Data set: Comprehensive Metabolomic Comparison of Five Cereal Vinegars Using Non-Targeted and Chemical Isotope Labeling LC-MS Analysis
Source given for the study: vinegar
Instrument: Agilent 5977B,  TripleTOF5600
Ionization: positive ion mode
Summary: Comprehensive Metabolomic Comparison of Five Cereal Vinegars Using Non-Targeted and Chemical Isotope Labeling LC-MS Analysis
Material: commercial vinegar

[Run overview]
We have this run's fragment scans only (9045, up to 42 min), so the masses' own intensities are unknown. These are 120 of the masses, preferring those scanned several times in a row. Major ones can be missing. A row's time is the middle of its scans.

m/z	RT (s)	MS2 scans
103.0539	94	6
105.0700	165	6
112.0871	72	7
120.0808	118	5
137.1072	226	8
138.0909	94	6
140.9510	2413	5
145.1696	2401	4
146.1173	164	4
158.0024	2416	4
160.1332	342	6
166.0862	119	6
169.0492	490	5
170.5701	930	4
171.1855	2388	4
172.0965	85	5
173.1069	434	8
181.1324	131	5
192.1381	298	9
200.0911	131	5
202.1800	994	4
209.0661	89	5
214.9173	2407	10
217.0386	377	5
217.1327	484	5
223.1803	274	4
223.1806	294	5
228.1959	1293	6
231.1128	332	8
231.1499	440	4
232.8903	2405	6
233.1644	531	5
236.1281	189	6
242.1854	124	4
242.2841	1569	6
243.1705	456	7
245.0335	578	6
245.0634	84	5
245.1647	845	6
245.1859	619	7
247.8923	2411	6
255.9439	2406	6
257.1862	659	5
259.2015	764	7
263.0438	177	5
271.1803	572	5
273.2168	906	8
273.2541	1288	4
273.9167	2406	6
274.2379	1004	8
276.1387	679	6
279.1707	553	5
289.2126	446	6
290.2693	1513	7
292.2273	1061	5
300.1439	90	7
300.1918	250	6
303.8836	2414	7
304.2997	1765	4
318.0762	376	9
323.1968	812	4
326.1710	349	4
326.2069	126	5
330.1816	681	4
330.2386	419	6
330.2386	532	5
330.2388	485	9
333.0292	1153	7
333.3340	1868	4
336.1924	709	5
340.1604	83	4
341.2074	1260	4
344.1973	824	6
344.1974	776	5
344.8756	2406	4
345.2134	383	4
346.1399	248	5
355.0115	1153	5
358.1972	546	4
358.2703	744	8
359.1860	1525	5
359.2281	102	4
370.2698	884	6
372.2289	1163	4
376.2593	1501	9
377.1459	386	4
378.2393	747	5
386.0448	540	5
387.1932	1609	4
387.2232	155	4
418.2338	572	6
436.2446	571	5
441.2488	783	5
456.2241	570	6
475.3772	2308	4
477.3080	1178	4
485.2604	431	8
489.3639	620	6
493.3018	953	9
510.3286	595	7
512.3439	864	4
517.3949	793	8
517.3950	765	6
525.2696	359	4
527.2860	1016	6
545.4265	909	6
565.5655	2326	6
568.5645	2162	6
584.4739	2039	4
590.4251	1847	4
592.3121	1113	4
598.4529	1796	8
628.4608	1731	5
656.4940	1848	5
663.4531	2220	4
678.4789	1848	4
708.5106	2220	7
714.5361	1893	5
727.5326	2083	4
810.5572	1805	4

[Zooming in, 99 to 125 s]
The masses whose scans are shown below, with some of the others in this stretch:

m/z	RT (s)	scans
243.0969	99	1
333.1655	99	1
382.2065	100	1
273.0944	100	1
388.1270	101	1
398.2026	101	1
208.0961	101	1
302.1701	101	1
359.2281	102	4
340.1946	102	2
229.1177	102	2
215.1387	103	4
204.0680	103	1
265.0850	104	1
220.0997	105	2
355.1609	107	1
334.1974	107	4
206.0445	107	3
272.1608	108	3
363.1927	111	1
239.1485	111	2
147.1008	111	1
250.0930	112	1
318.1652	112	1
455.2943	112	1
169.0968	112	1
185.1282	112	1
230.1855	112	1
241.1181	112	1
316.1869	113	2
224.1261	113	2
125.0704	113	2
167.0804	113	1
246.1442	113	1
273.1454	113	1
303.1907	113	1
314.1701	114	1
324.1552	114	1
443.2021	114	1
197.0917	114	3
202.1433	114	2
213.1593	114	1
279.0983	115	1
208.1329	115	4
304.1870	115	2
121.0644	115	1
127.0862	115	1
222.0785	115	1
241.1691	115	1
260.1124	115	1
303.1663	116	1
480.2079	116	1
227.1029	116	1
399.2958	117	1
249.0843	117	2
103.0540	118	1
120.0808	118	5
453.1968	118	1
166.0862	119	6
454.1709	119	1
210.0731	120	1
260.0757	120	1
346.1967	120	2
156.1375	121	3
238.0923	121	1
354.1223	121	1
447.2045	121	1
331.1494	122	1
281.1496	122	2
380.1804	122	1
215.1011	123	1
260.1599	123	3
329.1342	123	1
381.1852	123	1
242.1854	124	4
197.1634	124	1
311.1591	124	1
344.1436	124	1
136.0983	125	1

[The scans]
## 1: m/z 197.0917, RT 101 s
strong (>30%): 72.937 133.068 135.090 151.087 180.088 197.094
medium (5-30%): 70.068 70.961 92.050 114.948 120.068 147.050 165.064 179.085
Likely formula C9H12N2O3 ([M+H]+, ion C9H13N2O3+).

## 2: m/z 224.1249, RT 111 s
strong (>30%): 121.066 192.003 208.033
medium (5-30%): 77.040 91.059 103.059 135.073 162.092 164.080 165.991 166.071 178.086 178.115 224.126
Tentative composition C10H19NNaO3+. Another ion of the same compound would help confirm this. Much of the strong signal is not assigned to this ion.

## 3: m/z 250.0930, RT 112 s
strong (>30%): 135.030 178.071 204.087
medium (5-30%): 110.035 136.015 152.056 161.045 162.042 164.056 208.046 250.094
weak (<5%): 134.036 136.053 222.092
Likely formula C10H11N5O3 ([M+H]+, ion C10H12N5O3+).
Annotated peaks: 110.035 C4H4N3O+; 135.030 C5H3N4O+; 152.056 C5H6N5O+ (loss of C5H6O2); 161.045 C7H5N4O+ (loss of C3H7NO2); 162.042 C6H4N5O+ (loss of C4H8O2); 164.056 C6H6N5O+ (loss of C4H6O2); 204.087 C9H10N5O+ (loss of CH2O2); 208.046 C7H6N5O3+ (loss of C3H6); 250.094 precursor

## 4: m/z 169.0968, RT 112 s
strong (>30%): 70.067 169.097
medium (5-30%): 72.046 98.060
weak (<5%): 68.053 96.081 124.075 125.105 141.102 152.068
Tentative composition C8H13N2O2+. This spectrum alone may not be enough to confirm it. Much of the strong signal is not assigned to this ion.

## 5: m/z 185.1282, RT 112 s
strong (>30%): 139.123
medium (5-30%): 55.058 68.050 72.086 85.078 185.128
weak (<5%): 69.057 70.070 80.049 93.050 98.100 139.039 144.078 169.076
Tentative composition C9H17N2O2+. Another ion of the same compound would help confirm this.
Annotated peaks: 68.050 C4H6N+; 139.123 C8H15N2+ (loss of CH2O2); 185.128 precursor

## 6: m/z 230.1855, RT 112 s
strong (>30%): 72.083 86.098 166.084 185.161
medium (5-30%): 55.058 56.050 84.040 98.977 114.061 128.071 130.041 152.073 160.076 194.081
Tentative composition C11H24N3O2+. Another ion of the same compound would help confirm this. Much of the strong signal is not assigned to this ion.

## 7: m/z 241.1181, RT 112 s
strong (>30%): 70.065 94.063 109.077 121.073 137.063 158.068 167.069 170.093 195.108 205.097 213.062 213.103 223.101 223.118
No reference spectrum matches. No confident formula. Losses from the precursor: 2 H2O to 205.097, C5H8O4 to 109.077. Small ions: 109.077 C6H9N2+, 70.065 C4H8N+. Possible markers: 70.065 (proline immonium).

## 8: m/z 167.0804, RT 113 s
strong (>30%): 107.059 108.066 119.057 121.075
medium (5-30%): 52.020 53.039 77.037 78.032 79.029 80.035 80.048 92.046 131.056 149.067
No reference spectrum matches. No confident formula. Losses from the precursor: CH2O2 to 121.075, C2H4O2 to 107.059. Small ions: 108.066 C3H10NO3+, 79.029 C4H3N2+, 53.039 C4H5+.

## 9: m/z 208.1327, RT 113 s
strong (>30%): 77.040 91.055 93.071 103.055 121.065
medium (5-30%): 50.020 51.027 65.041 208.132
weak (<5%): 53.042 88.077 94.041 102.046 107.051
The ion is C12H18NO2+.
Annotated peaks: 91.055 C7H7+; 93.071 C7H9+; 103.055 C8H7+; 121.065 C8H9O+ (loss of C4H9NO); 208.132 precursor

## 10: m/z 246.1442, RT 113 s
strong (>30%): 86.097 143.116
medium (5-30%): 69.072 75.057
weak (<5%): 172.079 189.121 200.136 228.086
Tentative composition C10H20N3O4+. A better scan would help confirm this.

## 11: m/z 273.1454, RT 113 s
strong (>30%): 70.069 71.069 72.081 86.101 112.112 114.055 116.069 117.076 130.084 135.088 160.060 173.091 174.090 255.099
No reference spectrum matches. No confident formula. Small ions: 114.055 C5H8NO2+, 112.112 C7H14N+, 72.081 C4H10N+.

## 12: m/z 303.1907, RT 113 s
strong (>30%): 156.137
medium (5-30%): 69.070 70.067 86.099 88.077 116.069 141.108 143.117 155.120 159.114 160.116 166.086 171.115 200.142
Likely formula C14H26N2O5 ([M+H]+, ion C14H27N2O5+).
Annotated peaks: 69.070 C5H9+; 88.077 C4H10NO+; 156.137 C9H18NO+; 159.114 C7H15N2O2+; 166.086 C9H12NO2+

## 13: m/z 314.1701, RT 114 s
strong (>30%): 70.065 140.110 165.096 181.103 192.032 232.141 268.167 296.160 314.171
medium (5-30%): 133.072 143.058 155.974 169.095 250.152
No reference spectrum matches. No confident formula. Losses from the precursor: H2O to 296.160, CH2O2 to 268.167. Small ions: 70.065 C4H8N+. Possible markers: 70.065 (proline immonium).

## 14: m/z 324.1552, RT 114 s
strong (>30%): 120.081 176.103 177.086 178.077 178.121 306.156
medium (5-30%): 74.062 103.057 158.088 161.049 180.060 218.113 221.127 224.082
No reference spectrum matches. Ranked ion formulas (unconfirmed): C15H22N3O5+ 0.20. Small ions: 120.081 C8H10N+. Possible markers: 120.081 (phenylalanine immonium).

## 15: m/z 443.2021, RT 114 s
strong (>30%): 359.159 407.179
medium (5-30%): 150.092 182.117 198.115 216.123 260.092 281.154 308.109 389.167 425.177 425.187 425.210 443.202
Likely formula C20H30N2O9 ([M+H]+, ion C20H31N2O9+).
Annotated peaks: 150.092 C9H12NO+; 182.117 C10H16NO2+; 198.115 C13H14N2+•; 216.123 C10H18NO4+; 281.154 C19H21O2+; 359.159 C19H23N2O5+; 389.167 C17H27NO9+•; 407.179 C20H27N2O7+ (loss of 2 H2O); 443.202 precursor
Chance of each structure for C20H30N2O9 [M+H]+: CC(C)C(NCC1(O)OCC(O)C(O)C1O)C(=O)NC(Cc1ccc(O)cc1)C(=O)O: 0.10; CC(C)C(NCC(=O)C(O)C(O)C(O)CO)C(=O)NC(Cc1ccc(O)cc1)C(=O)O (in silico): 0.06; other: 0.84

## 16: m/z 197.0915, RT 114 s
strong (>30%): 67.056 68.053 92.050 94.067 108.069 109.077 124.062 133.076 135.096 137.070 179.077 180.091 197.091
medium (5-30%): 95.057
Likely formula C9H12N2O3 ([M+H]+, ion C9H13N2O3+).

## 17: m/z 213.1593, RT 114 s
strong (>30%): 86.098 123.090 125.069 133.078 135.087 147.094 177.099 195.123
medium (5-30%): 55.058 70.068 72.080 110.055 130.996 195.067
Likely formula C11H20N2O2 ([M+H]+, ion C11H21N2O2+). Much of the strong signal is not assigned to this ion.

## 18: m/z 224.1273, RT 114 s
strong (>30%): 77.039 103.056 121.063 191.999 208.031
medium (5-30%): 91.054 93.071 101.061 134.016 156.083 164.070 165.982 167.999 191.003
The ion is C12H18NO3+.

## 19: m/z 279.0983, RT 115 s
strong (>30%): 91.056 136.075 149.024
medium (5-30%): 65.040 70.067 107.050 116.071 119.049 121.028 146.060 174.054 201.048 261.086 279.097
Likely metal adduct ion.

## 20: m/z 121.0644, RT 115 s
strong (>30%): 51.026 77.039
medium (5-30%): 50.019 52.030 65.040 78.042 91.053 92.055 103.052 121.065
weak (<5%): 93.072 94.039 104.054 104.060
The ion is C8H9O+. Possibly formed in the source.

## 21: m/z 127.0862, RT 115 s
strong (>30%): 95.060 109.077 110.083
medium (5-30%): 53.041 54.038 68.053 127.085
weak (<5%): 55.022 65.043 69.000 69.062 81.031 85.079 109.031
Likely formula C6H10N2O ([M+H]+, ion C6H11N2O+).
Annotated peaks: 95.060 C5H7N2+ (loss of CH4O); 109.077 C6H9N2+ (loss of H2O)

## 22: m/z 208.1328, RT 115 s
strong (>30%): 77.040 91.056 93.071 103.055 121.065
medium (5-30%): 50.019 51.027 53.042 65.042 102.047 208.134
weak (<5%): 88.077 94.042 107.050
Tentative composition C12H18NO2+. This spectrum alone may not be enough to confirm it.
Annotated peaks: 93.071 C7H9+; 103.055 C8H7+; 107.050 C7H7O+; 121.065 C8H9O+ (loss of C4H9NO); 208.134 precursor

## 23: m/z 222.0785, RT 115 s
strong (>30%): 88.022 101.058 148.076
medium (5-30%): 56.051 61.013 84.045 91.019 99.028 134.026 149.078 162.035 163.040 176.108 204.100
Tentative composition C8H16NO4S+. This spectrum alone may not be enough to confirm it.

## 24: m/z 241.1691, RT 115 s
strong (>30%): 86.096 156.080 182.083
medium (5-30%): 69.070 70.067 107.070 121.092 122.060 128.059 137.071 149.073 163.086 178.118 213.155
Likely formula C16H20N2 ([M+H]+, ion C16H21N2+).

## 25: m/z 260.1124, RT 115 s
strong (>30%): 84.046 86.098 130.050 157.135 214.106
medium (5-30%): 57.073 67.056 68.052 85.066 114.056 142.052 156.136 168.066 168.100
Likely formula C11H17NO6 ([M+H]+, ion C11H18NO6+). Class: Carboxylic acids and derivatives.
Annotated peaks: 84.046 C4H6NO+; 86.098 C5H12N+; 114.056 C5H8NO2+; 130.050 C5H8NO3+; 168.066 C8H10NO3+ (loss of C3H8O3); 214.106 C10H16NO4+ (loss of CH2O2)

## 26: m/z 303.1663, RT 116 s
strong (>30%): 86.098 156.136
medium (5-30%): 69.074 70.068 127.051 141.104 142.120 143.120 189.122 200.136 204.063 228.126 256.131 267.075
Tentative composition C12H23N4O5+. This spectrum alone may not be enough to confirm it.
Annotated peaks: 86.098 C5H12N+; 127.051 C5H7N2O2+; 204.063 C6H10N3O5+ (loss of C6H13N); 256.131 C11H18N3O4+ (loss of CH5NO)
Chance of each structure for C12H22N4O5 [M+H]+: Gly-Val-Gln, CC(C)C(NC(=O)CN)C(=O)NC(CCC(N)=O)C(=O)O: 0.21; Val-Gly-Gln, CC(C)C(N)C(=O)NCC(=O)NC(CCC(N)=O)C(=O)O: 0.03; other: 0.76

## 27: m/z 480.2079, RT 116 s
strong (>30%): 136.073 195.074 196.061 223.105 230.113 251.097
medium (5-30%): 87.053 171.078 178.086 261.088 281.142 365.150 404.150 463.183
Tentative composition C21H30N5O8+.
Annotated peaks: 171.078 C7H11N2O3+; 178.086 C10H12NO2+; 230.113 C9H16N3O4+; 261.088 C13H13N2O4+; 463.183 C21H27N4O8+ (loss of NH3)
Chance of each structure for C21H29N5O8 [M+H]+: NC(=O)CC(NC(=O)C1CCCN1C(=O)C(Cc1ccc(O)cc1)NC(=O)C(N)CO)C(=O)O (in silico): 0.05; NC(=O)CC(NC(=O)C(Cc1ccc(O)cc1)NC(=O)C(N)CO)C(=O)N1CCCC1C(=O)O (in silico): 0.05; NC(=O)CC(NC(=O)C(CO)NC(=O)C(N)Cc1ccc(O)cc1)C(=O)N1CCCC1C(=O)O (in silico): 0.03; other: 0.87

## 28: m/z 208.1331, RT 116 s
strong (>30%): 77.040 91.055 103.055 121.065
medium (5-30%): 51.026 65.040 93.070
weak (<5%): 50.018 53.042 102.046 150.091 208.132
The ion is C12H18NO2+.
Annotated peaks: 77.040 C6H5+; 91.055 C7H7+; 93.070 C7H9+; 103.055 C8H7+; 121.065 C8H9O+ (loss of C4H9NO); 208.132 precursor

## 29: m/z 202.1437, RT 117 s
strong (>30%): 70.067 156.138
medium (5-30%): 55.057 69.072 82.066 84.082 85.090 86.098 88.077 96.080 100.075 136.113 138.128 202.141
Likely formula C10H19NO3 ([M+H]+, ion C10H20NO3+). Class: Carboxylic acids and derivatives.
Annotated peaks: 82.066 C5H8N+; 84.082 C5H10N+; 86.098 C5H12N+; 96.080 C6H10N+; 100.075 C5H10NO+; 136.113 C9H14N+; 138.128 C9H16N+ (loss of CH2O2 + H2O); 156.138 C9H18NO+ (loss of CH2O2)
Chance of each structure for C10H19NO3 [M+H]+: CC(=O)C(C)NC(CC(C)C)C(=O)O (in silico): 0.08; CCC(C)C(NC(C)C(C)=O)C(=O)O (in silico): 0.07; other: 0.85

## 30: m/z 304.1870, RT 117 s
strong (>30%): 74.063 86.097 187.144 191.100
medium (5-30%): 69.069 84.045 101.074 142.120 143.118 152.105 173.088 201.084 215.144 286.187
Likely formula C13H25N3O5 ([M+H]+, ion C13H26N3O5+). Class: Polypeptides. A better scan would help confirm this.
Annotated peaks: 69.069 C5H9+; 84.045 C4H6NO+; 86.097 C5H12N+; 143.118 C7H15N2O+; 187.144 C9H19N2O2+

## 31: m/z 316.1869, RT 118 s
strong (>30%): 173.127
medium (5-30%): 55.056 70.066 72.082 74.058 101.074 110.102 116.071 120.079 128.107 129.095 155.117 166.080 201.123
Tentative composition C14H26N3O5+. A better scan would help confirm this.

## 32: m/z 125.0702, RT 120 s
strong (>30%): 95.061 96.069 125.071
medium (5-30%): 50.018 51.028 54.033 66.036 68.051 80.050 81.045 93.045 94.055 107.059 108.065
Likely formula C6H8N2O ([M+H]+, ion C6H9N2O+).
Annotated peaks: 54.033 C3H4N+ (loss of C3H5NO); 68.051 C4H6N+ (loss of C2H3NO); 80.050 C5H6N+ (loss of CH3NO); 81.045 C4H5N2+ (loss of C2H4O); 93.045 C5H5N2+ (loss of CH4O); 95.061 C5H7N2+ (loss of CH2O); 107.059 C6H7N2+ (loss of H2O); 125.071 precursor
Chance of each structure for C6H8N2O [M+H]+: Cn1cnc(CC=O)c1: 0.33; other: 0.67

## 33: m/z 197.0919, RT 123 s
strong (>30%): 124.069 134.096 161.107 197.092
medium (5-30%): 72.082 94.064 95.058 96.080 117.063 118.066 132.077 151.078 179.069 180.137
Tentative composition C9H13N2O3+.

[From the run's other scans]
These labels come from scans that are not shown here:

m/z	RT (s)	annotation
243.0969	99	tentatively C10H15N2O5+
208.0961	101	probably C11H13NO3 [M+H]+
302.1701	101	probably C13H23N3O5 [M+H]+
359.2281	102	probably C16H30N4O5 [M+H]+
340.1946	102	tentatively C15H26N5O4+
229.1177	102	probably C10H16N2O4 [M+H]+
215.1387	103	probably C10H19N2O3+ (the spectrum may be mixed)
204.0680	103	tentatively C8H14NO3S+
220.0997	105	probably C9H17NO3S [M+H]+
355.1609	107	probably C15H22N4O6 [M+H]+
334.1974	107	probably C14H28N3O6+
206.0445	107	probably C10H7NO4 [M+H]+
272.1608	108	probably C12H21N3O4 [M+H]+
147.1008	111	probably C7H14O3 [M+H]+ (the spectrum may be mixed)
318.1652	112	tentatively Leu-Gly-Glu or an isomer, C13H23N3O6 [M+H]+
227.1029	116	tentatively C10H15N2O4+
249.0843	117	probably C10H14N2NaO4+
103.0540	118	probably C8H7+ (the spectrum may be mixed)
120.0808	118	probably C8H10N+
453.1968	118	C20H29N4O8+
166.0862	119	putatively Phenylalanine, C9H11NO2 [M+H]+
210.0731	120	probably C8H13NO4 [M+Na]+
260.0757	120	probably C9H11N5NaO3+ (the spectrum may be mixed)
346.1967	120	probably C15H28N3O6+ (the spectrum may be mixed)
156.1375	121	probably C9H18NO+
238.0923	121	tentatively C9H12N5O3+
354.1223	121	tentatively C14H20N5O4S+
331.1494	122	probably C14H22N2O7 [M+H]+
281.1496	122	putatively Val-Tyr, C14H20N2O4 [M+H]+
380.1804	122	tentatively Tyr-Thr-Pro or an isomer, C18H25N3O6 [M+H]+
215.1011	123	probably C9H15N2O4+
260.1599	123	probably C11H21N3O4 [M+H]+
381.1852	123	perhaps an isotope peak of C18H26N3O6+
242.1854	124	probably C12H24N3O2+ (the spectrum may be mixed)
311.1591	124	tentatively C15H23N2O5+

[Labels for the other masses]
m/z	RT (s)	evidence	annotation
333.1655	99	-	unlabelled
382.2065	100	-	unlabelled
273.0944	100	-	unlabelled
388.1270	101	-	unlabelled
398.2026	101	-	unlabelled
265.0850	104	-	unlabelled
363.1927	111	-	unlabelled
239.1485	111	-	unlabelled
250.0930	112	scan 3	probably C10H11N5O3 [M+H]+
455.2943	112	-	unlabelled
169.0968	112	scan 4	tentatively C8H13N2O2+ (the spectrum may be mixed)
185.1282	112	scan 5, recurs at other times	tentatively C9H17N2O2+ (perhaps background, or a peak's tail)
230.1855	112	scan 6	tentatively C11H24N3O2+ (the spectrum may be mixed)
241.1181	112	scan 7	unlabelled
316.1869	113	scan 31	tentatively C14H26N3O5+
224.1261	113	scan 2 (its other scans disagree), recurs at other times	tentatively C10H19NNaO3+ (the spectrum may be mixed) (perhaps background, or a peak's tail)
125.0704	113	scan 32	probably C6H8N2O [M+H]+
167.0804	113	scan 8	unlabelled
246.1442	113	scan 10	tentatively C10H20N3O4+
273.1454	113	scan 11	unlabelled
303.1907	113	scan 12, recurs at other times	probably C14H26N2O5 [M+H]+ (perhaps background, or a peak's tail)
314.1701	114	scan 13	unlabelled
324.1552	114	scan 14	unlabelled
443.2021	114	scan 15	probably C20H30N2O9 [M+H]+
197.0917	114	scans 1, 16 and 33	probably C9H12N2O3 [M+H]+
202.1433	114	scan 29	probably C10H19NO3 [M+H]+
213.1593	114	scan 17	probably C11H20N2O2 [M+H]+ (the spectrum may be mixed)
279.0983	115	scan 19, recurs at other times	probably a metal adduct ion (perhaps background, or a peak's tail)
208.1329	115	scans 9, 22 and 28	C12H18NO2+
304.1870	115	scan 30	probably C13H25N3O5 [M+H]+
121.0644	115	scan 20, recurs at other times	probably C8H9O+ (perhaps background, or a peak's tail)
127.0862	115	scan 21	probably C6H10N2O [M+H]+
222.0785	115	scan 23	tentatively C8H16NO4S+
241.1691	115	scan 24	probably C16H20N2 [M+H]+
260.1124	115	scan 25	probably C11H17NO6 [M+H]+
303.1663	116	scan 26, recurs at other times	tentatively C12H23N4O5+ (perhaps background, or a peak's tail)
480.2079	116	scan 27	tentatively C21H30N5O8+
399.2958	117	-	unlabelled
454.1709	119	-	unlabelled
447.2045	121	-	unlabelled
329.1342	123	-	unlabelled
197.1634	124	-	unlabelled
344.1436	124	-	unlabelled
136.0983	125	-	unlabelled